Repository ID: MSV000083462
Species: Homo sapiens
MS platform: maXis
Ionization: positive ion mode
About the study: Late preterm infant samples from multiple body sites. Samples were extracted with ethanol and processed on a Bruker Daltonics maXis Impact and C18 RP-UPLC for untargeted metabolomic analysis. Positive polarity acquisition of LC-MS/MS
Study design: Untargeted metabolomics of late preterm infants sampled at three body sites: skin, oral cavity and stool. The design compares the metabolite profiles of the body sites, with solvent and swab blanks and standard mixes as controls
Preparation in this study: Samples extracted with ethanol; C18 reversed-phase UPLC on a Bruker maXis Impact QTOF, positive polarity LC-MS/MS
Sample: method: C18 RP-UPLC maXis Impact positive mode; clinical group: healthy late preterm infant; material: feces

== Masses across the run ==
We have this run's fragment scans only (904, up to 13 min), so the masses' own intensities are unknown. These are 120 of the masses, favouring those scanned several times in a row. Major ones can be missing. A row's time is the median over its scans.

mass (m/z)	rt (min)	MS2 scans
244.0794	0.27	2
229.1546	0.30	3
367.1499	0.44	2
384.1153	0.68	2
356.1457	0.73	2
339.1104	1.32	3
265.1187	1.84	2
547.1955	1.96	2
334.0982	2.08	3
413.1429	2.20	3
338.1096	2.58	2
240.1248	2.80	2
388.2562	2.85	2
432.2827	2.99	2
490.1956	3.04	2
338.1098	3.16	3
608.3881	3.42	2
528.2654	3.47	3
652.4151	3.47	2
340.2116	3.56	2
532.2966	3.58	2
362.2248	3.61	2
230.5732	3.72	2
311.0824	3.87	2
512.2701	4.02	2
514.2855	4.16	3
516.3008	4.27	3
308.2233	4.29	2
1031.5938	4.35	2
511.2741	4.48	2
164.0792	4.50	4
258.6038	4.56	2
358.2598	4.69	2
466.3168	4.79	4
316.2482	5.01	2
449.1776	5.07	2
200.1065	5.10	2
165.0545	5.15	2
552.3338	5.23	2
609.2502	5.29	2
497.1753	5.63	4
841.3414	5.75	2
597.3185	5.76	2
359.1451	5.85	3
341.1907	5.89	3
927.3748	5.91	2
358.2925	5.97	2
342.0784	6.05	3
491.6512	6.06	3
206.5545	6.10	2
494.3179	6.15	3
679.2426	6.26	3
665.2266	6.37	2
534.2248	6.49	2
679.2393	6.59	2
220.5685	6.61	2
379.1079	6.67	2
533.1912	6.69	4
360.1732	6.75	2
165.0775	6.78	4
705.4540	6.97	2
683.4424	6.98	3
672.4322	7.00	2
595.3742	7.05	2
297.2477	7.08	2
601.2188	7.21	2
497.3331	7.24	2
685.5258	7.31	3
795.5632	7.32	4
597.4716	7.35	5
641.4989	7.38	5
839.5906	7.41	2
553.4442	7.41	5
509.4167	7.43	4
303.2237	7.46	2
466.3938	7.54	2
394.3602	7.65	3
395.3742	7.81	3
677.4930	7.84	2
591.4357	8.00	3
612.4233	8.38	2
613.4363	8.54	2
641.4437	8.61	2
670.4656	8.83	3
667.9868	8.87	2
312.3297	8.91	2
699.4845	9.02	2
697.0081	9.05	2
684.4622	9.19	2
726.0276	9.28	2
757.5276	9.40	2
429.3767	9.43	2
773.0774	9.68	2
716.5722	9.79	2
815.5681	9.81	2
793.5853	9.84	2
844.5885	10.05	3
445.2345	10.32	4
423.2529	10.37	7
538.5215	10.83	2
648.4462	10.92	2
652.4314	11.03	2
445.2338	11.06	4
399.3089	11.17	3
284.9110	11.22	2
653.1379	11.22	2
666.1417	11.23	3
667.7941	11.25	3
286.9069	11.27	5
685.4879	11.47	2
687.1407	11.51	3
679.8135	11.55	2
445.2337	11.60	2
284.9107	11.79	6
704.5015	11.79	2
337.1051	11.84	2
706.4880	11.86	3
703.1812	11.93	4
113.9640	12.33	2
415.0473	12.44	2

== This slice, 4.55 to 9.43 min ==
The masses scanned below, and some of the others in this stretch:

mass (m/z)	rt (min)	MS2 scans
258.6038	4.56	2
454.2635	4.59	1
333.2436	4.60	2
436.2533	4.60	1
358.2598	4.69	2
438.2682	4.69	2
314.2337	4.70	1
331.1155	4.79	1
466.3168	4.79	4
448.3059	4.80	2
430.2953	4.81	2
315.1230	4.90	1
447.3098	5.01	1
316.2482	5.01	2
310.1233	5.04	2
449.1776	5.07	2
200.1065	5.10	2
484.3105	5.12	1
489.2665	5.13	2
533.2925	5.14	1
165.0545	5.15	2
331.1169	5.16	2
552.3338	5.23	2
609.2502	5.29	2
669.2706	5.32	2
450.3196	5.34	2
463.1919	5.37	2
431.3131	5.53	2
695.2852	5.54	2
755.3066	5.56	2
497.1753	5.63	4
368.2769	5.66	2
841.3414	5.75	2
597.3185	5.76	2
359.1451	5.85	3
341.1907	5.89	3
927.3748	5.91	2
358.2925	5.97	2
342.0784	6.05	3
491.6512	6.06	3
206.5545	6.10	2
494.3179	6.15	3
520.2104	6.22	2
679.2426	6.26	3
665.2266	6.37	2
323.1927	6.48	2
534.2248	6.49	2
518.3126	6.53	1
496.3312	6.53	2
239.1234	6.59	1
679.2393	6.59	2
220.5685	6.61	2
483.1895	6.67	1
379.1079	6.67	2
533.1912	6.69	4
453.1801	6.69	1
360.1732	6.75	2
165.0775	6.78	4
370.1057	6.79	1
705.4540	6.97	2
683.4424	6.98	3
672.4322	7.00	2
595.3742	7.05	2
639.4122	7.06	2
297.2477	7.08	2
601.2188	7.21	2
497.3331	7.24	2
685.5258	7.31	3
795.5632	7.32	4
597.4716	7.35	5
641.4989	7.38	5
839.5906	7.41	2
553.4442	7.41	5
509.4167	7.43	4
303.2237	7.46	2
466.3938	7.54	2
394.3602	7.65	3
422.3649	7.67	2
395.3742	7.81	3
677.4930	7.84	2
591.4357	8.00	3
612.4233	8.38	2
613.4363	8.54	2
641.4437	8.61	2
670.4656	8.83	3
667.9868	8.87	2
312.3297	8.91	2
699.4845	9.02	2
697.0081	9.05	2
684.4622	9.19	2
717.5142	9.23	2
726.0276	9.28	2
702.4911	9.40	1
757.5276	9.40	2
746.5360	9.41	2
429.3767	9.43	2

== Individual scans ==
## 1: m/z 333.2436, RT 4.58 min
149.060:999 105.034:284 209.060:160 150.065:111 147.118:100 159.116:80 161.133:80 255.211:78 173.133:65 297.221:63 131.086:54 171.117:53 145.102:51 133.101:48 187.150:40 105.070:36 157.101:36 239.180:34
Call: Tentative composition C21H33O3+.
Peak assignments: 105.034 = C7H5O+; 131.086 = C10H11+; 133.101 = C10H13+; 145.102 = C11H13+; 147.118 = C11H15+; 149.060 = C9H9O2+; 159.116 = C12H15+; 161.133 = C12H17+; 171.117 = C13H15+; 173.133 = C13H17+; 255.211 = C19H27+ (loss of C2H6O3); 297.221 = C21H29O+ (loss of 2 H2O)
Possible structures for C21H32O3 [M+H]+ (probability): 17alpha-hydroxypregnenolone, CC(=O)C1(O)CCC2C3CC=C4CC(O)CCC4(C)C3CCC21C (0.06); Alfaxalone, CC(=O)C1CCC2C3CCC4CC(O)CCC4(C)C3C(=O)CC12C (0.04); other (0.90)

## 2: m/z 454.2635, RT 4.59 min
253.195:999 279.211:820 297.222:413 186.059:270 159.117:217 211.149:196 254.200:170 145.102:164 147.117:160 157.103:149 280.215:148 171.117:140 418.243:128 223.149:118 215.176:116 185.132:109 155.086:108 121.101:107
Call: C24H40NO5S+; most likely C24H39NO5S as [M+H]+. No structure assigned. Likely class: Steroids and steroid derivatives.
Peak assignments: 121.101 = C9H13+; 145.102 = C11H13+; 147.117 = C11H15+; 155.086 = C12H11+; 157.103 = C12H13+; 159.117 = C12H15+; 171.117 = C13H15+; 185.132 = C14H17+; 186.059 = C8H12NO2S+; 211.149 = C16H19+; 223.149 = C17H19+; 253.195 = C19H25+; 279.211 = C21H27+; 297.222 = C21H29O+; 418.243 = C24H36NO3S+ (loss of 2 H2O)

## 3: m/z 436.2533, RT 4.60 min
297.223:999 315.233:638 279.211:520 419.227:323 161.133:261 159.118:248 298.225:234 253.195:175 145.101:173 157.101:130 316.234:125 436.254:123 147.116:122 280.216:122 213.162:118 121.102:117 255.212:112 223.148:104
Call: Appears at about the same time as scan 2, and the two masses fit one molecule, C24H39NO5S, as [M+H]+ there and [M+H-H2O]+ here. The ion is then C24H38NO4S+.
Peak assignments: 121.102 = C9H13+; 145.101 = C11H13+; 147.116 = C11H15+; 157.101 = C12H13+; 159.118 = C12H15+; 161.133 = C12H17+; 213.162 = C16H21+; 223.148 = C17H19+; 253.195 = C19H25+; 279.211 = C21H27+; 419.227 = C24H35O4S+ (loss of NH3); 436.254 = precursor

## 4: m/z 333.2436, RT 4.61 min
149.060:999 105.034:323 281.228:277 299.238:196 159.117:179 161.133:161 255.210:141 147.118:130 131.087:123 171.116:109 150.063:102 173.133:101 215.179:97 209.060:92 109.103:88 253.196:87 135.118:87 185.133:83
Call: Tentative composition C21H33O3+.
Peak assignments: 105.034 = C7H5O+; 109.103 = C8H13+; 131.087 = C10H11+; 135.118 = C10H15+; 147.118 = C11H15+; 149.060 = C9H9O2+; 159.117 = C12H15+; 161.133 = C12H17+; 171.116 = C13H15+; 173.133 = C13H17+; 185.133 = C14H17+; 215.179 = C16H23+; 253.196 = C19H25+; 255.210 = C19H27+ (loss of C2H6O3)
Possible structures for C21H32O3 [M+H]+ (probability): Alfaxalone, CC(=O)C1CCC2C3CCC4CC(O)CCC4(C)C3C(=O)CC12C (0.11); 16alpha-hydroxypregnenolone, CC(=O)C1C(O)CC2C3CC=C4CC(O)CCC4(C)C3CCC21C (0.03); other (0.86)

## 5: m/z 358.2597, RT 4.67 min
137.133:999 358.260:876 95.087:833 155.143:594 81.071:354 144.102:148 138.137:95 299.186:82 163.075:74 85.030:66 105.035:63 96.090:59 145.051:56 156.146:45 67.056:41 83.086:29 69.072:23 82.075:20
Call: C19H36NO5+; most likely C19H35NO5 as [M+H]+. No structure assigned.
Peak assignments: 67.056 = C5H7+; 81.071 = C6H9+; 85.030 = C4H5O2+; 95.087 = C7H11+; 105.035 = C7H5O+; 137.133 = C10H17+; 144.102 = C7H14NO2+; 145.051 = C6H9O4+; 155.143 = C10H19O+; 163.075 = C10H11O2+; 299.186 = C16H27O5+ (loss of C3H9N); 358.260 = precursor

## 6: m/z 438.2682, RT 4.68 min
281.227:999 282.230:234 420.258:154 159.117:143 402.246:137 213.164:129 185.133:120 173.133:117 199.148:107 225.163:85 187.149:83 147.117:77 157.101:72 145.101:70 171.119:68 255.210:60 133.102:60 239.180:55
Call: C24H40NO4S+; most likely C24H39NO4S as [M+H]+. No structure assigned. Likely class: Steroids and steroid derivatives.
Peak assignments: 133.102 = C10H13+; 145.101 = C11H13+; 147.117 = C11H15+; 157.101 = C12H13+; 159.117 = C12H15+; 173.133 = C13H17+; 185.133 = C14H17+; 187.149 = C14H19+; 199.148 = C15H19+; 213.164 = C16H21+; 225.163 = C17H21+; 239.180 = C18H23+; 255.210 = C19H27+; 281.227 = C21H29+; 402.246 = C24H36NO2S+ (loss of 2 H2O); 420.258 = C24H38NO3S+ (loss of H2O)

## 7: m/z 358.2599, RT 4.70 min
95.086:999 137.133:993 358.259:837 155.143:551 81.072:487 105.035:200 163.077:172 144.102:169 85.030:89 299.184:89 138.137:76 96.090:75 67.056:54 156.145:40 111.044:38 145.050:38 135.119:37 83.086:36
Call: C19H36NO5+; most likely C19H35NO5 as [M+H]+. No structure assigned.
Peak assignments: 81.072 = C6H9+; 85.030 = C4H5O2+; 95.086 = C7H11+; 105.035 = C7H5O+; 137.133 = C10H17+; 144.102 = C7H14NO2+; 155.143 = C10H19O+; 163.077 = C10H11O2+; 299.184 = C16H27O5+ (loss of C3H9N); 358.259 = precursor

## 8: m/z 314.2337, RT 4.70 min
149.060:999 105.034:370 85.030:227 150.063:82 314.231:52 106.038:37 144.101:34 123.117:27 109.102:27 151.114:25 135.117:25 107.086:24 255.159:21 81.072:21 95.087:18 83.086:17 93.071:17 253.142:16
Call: Tentative composition C17H32NO4+. A better scan would help confirm this.
Peak assignments: 85.030 = C4H5O2+; 105.034 = C7H5O+; 149.060 = C9H9O2+; 314.231 = precursor

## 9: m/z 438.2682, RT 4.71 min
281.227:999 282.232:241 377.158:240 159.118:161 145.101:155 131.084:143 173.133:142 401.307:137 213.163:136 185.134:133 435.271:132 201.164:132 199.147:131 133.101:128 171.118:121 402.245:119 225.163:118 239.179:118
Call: C24H40NO4S+; most likely C24H39NO4S as [M+H]+. No structure assigned. Likely class: Steroids and steroid derivatives.
Peak assignments: 131.084 = C10H11+; 133.101 = C10H13+; 145.101 = C11H13+; 159.118 = C12H15+; 171.118 = C13H15+; 173.133 = C13H17+; 185.134 = C14H17+; 199.147 = C15H19+; 201.164 = C15H21+; 213.163 = C16H21+; 225.163 = C17H21+; 239.179 = C18H23+; 281.227 = C21H29+; 402.245 = C24H36NO2S+ (loss of 2 H2O)

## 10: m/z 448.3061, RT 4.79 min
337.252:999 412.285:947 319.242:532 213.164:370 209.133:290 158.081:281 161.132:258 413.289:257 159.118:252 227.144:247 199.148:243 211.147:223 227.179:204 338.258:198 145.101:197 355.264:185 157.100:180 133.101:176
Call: C26H43NO6, seen as [M+H-H2O]+. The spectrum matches glycocholic acid, CC(CCC(=O)NCC(=O)O)C1CCC2C3C(O)CC4CC(O)CCC4(C)C3CC(O)C12C (MSI level 2). The isomer glycohyocholic acid (CC(CCC(=O)NCC(=O)O)C1CCC2C3C(O)C(O)C4CC(O)CCC4(C)C3CCC12C) fits about as well. Belongs to Lipids and lipid-like molecules / Steroids and steroid derivatives.
Peak assignments: 133.101 = C10H13+; 145.101 = C11H13+; 157.100 = C12H13+; 158.081 = C7H12NO3+; 159.118 = C12H15+; 161.132 = C12H17+; 199.148 = C15H19+; 209.133 = C16H17+; 211.147 = C16H19+; 213.164 = C16H21+; 227.144 = C16H19O+; 227.179 = C17H23+; 319.242 = C24H31+; 337.252 = C24H33O+; 412.285 = C26H38NO3+ (loss of 2 H2O)

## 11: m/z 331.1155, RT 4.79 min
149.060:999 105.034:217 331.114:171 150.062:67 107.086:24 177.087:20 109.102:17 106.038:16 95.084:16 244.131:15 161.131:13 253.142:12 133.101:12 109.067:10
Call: C16H20NaO6+; most likely C16H20O6 as [M+Na]+. No structure assigned.
Peak assignments: 105.034 = C7H5O+; 149.060 = C9H9O2+; 331.114 = precursor
Possible structures for C16H20O6 [M+Na]+ (probability): 2-[2-(2-prop-2-enoyloxyethoxy)ethoxy]ethyl benzoate, C=CC(=O)OCCOCCOCCOC(=O)c1ccccc1 (0.09); CCOC(=O)CC1(C2(c3ccccc3)OCCO2)OCCO1 (0.08); other (0.83)

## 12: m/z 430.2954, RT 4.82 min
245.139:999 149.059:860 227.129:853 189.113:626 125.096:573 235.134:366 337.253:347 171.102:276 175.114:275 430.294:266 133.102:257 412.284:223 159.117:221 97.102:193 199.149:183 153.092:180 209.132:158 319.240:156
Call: Elutes with scan 10, and together they fit one molecule, C26H43NO6, as [M+H-H2O]+ there and [M+H-2H2O]+ here. From this scan alone: C24H41NNaO4+; most likely C24H41NO4 as [M+Na]+. No structure assigned. Likely class: Steroids and steroid derivatives. Another ion of the same compound would help confirm this.
Peak assignments: 97.102 = C7H13+; 125.096 = C8H13O+; 133.102 = C10H13+; 153.092 = C9H13O2+; 159.117 = C12H15+; 171.102 = C9H15O3+; 175.114 = C12H15O+; 189.113 = C9H17O4+; 199.149 = C15H19+; 227.129 = C12H19O4+; 412.284 = C24H39NNaO3+ (loss of H2O); 430.294 = precursor

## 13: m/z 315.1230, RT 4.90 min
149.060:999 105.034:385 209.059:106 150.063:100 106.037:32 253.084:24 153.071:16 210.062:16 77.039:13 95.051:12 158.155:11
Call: Tentatively Diethylene glycol dibenzoate, O=C(OCCOCCOC(=O)c1ccccc1)c1ccccc1 (C18H18O5, [M+H]+).
Peak assignments: 105.034 = C7H5O+; 149.060 = C9H9O2+; 209.059 = C14H9O2+
Possible structures for C18H18O5 [M+H]+ (probability): Diethylene glycol dibenzoate, O=C(OCCOCCOC(=O)c1ccccc1)c1ccccc1 (0.56); other (0.44)

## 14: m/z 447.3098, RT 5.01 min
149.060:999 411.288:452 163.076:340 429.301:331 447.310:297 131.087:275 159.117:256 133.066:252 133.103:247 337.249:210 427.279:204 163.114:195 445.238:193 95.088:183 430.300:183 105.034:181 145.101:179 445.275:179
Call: Tentative composition C27H43O5+.
Peak assignments: 105.034 = C7H5O+; 131.087 = C10H11+; 133.066 = C9H9O+; 133.103 = C10H13+; 145.101 = C11H13+; 149.060 = C9H9O2+; 159.117 = C12H15+; 163.076 = C10H11O2+; 163.114 = C11H15O+; 411.288 = C27H39O3+ (loss of 2 H2O); 429.301 = C27H41O4+ (loss of H2O); 447.310 = precursor

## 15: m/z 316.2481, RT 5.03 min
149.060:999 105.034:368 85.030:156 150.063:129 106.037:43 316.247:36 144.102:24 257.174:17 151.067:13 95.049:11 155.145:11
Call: Tentative composition C17H34NO4+.
Peak assignments: 85.030 = C4H5O2+; 105.034 = C7H5O+; 149.060 = C9H9O2+; 316.247 = precursor

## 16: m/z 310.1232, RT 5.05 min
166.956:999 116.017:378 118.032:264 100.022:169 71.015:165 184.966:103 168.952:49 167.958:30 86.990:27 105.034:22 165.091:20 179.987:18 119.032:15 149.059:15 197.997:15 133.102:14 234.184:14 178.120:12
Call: Tentative composition C12H25NO4PS+.
Peak assignments: 100.022 = C4H6NS+; 116.017 = C4H6NOS+; 118.032 = C4H8NOS+; 166.956 = C3H4O4PS+
Possible structures for C12H24NO4PS [M+H]+ (probability): CCCCOP(=O)(OCCCC)SC=CC(=O)NC (in silico) (0.13); other (0.87)

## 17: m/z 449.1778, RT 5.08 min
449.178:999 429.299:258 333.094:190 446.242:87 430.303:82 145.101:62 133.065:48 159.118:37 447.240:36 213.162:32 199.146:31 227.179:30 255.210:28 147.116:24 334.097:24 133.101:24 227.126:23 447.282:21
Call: Tentative composition C21H30NaO9+. A better scan would help confirm this.

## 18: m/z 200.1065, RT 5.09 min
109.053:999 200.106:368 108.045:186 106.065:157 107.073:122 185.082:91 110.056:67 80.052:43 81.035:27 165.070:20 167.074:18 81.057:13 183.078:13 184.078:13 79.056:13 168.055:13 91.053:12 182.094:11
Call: Tentatively 3-(4-methylanilino)phenol, Cc1ccc(Nc2cccc(O)c2)cc1 or a related isomer (C13H13NO, [M+H]+). Likely class: Benzene and substituted derivatives.
Peak assignments: 106.065 = C7H8N+ (loss of C6H6O); 108.045 = C6H6NO+ (loss of C7H8); 200.106 = precursor

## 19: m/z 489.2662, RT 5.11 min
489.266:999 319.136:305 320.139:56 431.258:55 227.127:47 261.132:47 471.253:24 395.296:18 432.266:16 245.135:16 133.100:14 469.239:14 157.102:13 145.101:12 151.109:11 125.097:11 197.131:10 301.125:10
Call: C22H42NaO10+; most likely C22H42O10 as [M+Na]+. No structure assigned.
Peak assignments: 157.102 = C12H13+; 431.258 = C20H40NaO8+ (loss of C2H2O2); 471.253 = C22H40NaO9+ (loss of H2O); 489.266 = precursor

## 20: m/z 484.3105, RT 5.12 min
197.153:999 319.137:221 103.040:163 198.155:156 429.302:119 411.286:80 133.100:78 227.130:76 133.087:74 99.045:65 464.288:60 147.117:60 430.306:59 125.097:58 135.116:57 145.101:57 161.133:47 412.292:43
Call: Comes out with scan 19, and the two masses fit one molecule, C22H42O10, as [M+Na]+ there and [M+NH4]+ here. So this ion is probably C22H46NO10+.
Peak assignments: 99.045 = C5H7O2+; 103.040 = C4H7O3+; 125.097 = C8H13O+; 133.087 = C6H13O3+; 133.100 = C10H13+; 135.116 = C10H15+; 145.101 = C11H13+; 147.117 = C11H15+; 161.133 = C12H17+; 197.153 = C12H21O2+; 227.130 = C12H19O4+; 412.292 = C19H42NO8+ (loss of C3H4O2)

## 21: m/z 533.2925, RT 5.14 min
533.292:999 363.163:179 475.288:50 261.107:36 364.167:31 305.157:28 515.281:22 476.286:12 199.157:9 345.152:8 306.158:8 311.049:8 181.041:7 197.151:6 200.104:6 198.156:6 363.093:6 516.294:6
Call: C24H46NaO11+; most likely C24H46O11 as [M+Na]+. No structure assigned. Likely class: Carboxylic acids and derivatives.
Peak assignments: 345.152 = C14H26NaO8+; 515.281 = C24H44NaO10+ (loss of H2O); 533.292 = precursor

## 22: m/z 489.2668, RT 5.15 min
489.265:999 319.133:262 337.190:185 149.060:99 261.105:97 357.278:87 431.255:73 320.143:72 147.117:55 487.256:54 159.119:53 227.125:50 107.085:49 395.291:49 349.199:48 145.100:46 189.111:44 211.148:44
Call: C22H42NaO10+; most likely C22H42O10 as [M+Na]+. No structure assigned. A better scan would help confirm this.
Peak assignments: 147.117 = C11H15+; 149.060 = C9H9O2+; 159.119 = C12H15+; 189.111 = C9H17O4+; 227.125 = C10H20NaO4+; 319.133 = C12H24NaO8+; 337.190 = C15H29O8+; 349.199 = C20H29O5+; 489.265 = precursor

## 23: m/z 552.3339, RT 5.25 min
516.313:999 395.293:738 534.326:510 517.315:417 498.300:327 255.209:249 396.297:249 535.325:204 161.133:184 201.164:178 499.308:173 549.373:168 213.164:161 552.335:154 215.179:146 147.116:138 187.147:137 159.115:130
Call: Tentative composition C30H50NO6S+. A better scan would help confirm this.
Peak assignments: 147.116 = C11H15+; 161.133 = C12H17+; 187.147 = C14H19+; 201.164 = C15H21+; 213.164 = C16H21+; 215.179 = C16H23+; 255.209 = C19H27+; 395.293 = C27H39O2+; 498.300 = C30H44NO3S+ (loss of 3 H2O); 499.308 = C27H47O6S+ (loss of C3H3N); 516.313 = C30H46NO4S+ (loss of 2 H2O); 534.326 = C30H48NO5S+ (loss of H2O); 552.335 = precursor

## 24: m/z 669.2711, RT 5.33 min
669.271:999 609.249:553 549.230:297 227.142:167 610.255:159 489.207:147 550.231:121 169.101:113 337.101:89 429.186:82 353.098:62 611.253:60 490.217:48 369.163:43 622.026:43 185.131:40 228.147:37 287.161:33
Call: Tentative composition C30H46NaO15+. A better scan would help confirm this.
Peak assignments: 429.186 = C22H30NaO7+; 489.207 = C24H34NaO9+; 609.249 = C28H42NaO13+ (loss of C2H4O2); 669.271 = precursor

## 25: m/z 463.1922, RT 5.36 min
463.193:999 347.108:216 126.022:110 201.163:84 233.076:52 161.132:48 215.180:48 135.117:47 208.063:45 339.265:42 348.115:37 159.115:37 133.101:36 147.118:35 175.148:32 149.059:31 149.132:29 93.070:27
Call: Tentative composition C22H32NaO9+. A better scan would help confirm this.
Peak assignments: 93.070 = C7H9+; 135.117 = C10H15+; 147.118 = C11H15+; 149.132 = C11H17+; 233.076 = C11H14NaO4+; 347.108 = C16H20NaO7+; 463.193 = precursor

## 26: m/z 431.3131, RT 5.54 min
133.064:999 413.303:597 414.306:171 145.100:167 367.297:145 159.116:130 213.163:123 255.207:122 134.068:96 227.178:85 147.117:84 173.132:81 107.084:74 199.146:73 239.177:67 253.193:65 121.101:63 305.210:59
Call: Tentative composition C27H43O4+. A better scan would help confirm this.
Peak assignments: 107.084 = C8H11+; 121.101 = C9H13+; 133.064 = C9H9O+; 145.100 = C11H13+; 147.117 = C11H15+; 159.116 = C12H15+; 173.132 = C13H17+; 199.146 = C15H19+; 213.163 = C16H21+; 227.178 = C17H23+; 253.193 = C19H25+; 305.210 = C19H29O3+; 367.297 = C26H39O+ (loss of CH2O2 + H2O); 413.303 = C27H41O3+ (loss of H2O)

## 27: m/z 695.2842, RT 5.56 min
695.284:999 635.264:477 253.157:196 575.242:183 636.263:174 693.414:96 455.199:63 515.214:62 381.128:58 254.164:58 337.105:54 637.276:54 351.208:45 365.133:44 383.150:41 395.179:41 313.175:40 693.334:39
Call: Tentative composition C32H48NaO15+.
Peak assignments: 313.175 = C18H26NaO3+; 635.264 = C30H44NaO13+ (loss of C2H4O2); 695.284 = precursor

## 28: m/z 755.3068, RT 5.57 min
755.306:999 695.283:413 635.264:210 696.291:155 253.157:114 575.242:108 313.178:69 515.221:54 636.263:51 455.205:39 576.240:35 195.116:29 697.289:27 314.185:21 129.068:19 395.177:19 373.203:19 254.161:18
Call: Tentative composition C34H52NaO17+.
Peak assignments: 455.205 = C24H32NaO7+; 515.221 = C26H36NaO9+; 575.242 = C28H40NaO11+; 695.283 = C32H48NaO15+ (loss of C2H4O2); 755.306 = precursor

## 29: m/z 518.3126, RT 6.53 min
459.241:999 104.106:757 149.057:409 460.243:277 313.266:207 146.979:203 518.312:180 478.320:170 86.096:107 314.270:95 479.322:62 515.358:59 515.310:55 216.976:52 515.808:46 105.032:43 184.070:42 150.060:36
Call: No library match. No formula scored well. Precursor loses C3H9N to 459.241. Fragments with one fitting formula: 104.106 C5H14NO+, 86.096 C5H12N+.

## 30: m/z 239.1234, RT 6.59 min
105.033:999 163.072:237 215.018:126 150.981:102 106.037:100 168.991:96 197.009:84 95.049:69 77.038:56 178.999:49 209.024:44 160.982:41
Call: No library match. Candidate ion formulas, none certain: C8H19N2O6+ 0.10.

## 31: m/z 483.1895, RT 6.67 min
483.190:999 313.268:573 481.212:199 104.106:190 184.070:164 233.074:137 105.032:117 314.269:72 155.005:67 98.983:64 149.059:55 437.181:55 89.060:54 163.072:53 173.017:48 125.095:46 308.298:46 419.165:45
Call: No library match. No formula scored well. Fragments with one fitting formula: 104.106 C5H14NO+, 89.060 C4H9O2+.

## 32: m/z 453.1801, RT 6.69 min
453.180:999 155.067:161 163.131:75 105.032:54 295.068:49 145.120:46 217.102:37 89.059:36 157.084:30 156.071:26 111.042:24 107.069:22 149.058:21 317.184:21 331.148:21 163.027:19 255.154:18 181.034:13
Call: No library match. No formula scored well. Fragments with one fitting formula: 107.069 C4H11O3+, 89.059 C4H9O2+.

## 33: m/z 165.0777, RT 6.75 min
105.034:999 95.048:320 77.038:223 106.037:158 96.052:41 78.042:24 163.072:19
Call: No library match. Candidate ion formulas, none certain: C7H9N4O+ 0.74. Top candidate: [M+H]+ of C7H8N4O.

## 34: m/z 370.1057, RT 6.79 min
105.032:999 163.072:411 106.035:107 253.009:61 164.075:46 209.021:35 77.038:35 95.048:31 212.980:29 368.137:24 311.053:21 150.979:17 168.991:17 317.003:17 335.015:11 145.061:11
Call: Tentative composition C18H21KNO5+. Another ion of the same compound would help confirm this.
Peak assignments: 105.032 = C7H5O+

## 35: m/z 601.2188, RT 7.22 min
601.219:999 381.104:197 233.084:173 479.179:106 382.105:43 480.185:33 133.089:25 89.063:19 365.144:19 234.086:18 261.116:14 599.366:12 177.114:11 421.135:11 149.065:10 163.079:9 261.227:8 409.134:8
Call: Tentative composition C25H38NaO15+. This spectrum alone may not be enough to confirm it.
Peak assignments: 177.114 = C8H17O4+; 233.084 = C13H13O4+; 261.116 = C15H17O4+; 601.219 = precursor

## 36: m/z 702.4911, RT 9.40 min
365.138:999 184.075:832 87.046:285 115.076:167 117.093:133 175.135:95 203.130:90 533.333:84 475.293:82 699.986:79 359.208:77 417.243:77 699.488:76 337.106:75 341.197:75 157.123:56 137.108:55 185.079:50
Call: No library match. No formula scored well. Fragments with one fitting formula: 117.093 C6H13O2+, 87.046 C4H7O2+.

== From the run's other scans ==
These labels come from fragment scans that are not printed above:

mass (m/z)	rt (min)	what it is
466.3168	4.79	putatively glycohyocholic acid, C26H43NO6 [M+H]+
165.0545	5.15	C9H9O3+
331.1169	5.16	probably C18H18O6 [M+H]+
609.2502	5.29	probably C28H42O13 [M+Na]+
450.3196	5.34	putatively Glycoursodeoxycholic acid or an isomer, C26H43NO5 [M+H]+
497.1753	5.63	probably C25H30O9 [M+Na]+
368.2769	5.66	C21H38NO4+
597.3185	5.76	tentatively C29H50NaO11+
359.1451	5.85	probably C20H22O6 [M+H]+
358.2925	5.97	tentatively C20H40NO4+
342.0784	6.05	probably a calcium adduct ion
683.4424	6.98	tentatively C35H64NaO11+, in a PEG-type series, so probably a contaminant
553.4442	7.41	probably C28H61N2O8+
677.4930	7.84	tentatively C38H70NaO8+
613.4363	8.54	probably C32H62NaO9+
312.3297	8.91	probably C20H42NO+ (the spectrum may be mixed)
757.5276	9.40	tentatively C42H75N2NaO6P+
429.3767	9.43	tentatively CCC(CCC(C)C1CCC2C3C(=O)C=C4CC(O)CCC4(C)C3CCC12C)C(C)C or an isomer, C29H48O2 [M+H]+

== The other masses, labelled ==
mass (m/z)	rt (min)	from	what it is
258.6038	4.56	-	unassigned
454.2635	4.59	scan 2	probably C24H39NO5S [M+H]+
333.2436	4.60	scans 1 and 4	tentatively C21H33O3+
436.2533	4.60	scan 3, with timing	probably [M+H-H2O]+ of the molecule that gives 454.2635 (C24H39NO5S)
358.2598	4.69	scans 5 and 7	probably C19H35NO5 [M+H]+
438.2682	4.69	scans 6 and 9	probably C24H39NO4S [M+H]+
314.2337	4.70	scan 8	tentatively C17H32NO4+
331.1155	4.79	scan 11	probably C16H20O6 [M+Na]+
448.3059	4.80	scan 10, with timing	putatively glycocholic acid or an isomer, C26H43NO6 [M+H-H2O]+, though it may just be [M+H-H2O]+ of the molecule that gives 466.3168 (putatively glycohyocholic acid)
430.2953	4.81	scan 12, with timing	probably C24H41NO4 [M+Na]+, though it may just be [M+H-2H2O]+ of the molecule that gives 466.3168 (putatively glycohyocholic acid)
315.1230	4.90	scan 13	tentatively Diethylene glycol dibenzoate, C18H18O5 [M+H]+, usually a lab contaminant
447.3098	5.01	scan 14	tentatively C27H43O5+
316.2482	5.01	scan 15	tentatively C17H34NO4+
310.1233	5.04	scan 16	tentatively C12H25NO4PS+
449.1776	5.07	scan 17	tentatively C21H30NaO9+
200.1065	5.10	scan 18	tentatively 3-(4-methylanilino)phenol or an isomer, C13H13NO [M+H]+
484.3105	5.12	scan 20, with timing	probably [M+NH4]+ of the molecule that gives 489.2665 (C22H42O10)
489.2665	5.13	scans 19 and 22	probably C22H42O10 [M+Na]+
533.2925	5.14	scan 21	probably C24H46O11 [M+Na]+
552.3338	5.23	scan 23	tentatively C30H50NO6S+
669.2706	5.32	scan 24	tentatively C30H46NaO15+
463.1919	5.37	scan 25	tentatively C22H32NaO9+
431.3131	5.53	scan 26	tentatively C27H43O4+
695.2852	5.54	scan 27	tentatively C32H48NaO15+
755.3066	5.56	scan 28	tentatively C34H52NaO17+
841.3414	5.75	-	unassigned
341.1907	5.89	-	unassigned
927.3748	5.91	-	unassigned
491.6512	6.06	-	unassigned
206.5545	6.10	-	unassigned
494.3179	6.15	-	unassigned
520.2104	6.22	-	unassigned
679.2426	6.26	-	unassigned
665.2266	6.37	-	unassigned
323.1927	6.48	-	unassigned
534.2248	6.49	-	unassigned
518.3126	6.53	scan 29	unassigned
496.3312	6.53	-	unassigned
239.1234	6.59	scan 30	unassigned
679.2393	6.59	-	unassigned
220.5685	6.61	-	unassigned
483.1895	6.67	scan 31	unassigned
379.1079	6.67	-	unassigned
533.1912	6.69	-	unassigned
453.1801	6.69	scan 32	unassigned
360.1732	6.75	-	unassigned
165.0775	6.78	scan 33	unassigned
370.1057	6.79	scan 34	tentatively C18H21KNO5+
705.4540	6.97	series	likely an ethoxylated polymer, one of a series with steps of C2H4O
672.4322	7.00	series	likely an ethoxylated polymer, one of a series with steps of C2H4O
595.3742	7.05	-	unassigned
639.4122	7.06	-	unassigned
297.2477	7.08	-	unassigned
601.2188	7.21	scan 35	tentatively C25H38NaO15+
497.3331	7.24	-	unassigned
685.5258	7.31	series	likely an ethoxylated polymer, one of a series with steps of C2H4O
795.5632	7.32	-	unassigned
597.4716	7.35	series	likely an ethoxylated polymer, one of a series with steps of C2H4O
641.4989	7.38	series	likely an ethoxylated polymer, one of a series with steps of C2H4O
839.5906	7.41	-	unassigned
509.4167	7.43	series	likely an ethoxylated polymer, one of a series with steps of C2H4O
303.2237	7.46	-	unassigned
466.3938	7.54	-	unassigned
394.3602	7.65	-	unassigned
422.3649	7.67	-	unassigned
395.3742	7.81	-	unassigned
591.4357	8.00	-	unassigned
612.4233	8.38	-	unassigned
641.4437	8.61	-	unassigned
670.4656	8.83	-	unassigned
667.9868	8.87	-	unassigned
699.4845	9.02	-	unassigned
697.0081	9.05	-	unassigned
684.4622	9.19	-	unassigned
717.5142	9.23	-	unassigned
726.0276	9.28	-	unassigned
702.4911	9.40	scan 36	unassigned
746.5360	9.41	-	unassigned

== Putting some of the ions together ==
- At 4.59 min, 2 masses probably come from one molecule, C24H39NO5S: 454.2635 [M+H]+ and 436.2533 [M+H-H2O]+.
- At 5.13 min, 2 masses probably come from one molecule, C22H42O10: 489.2665 [M+Na]+ and 484.3105 [M+NH4]+.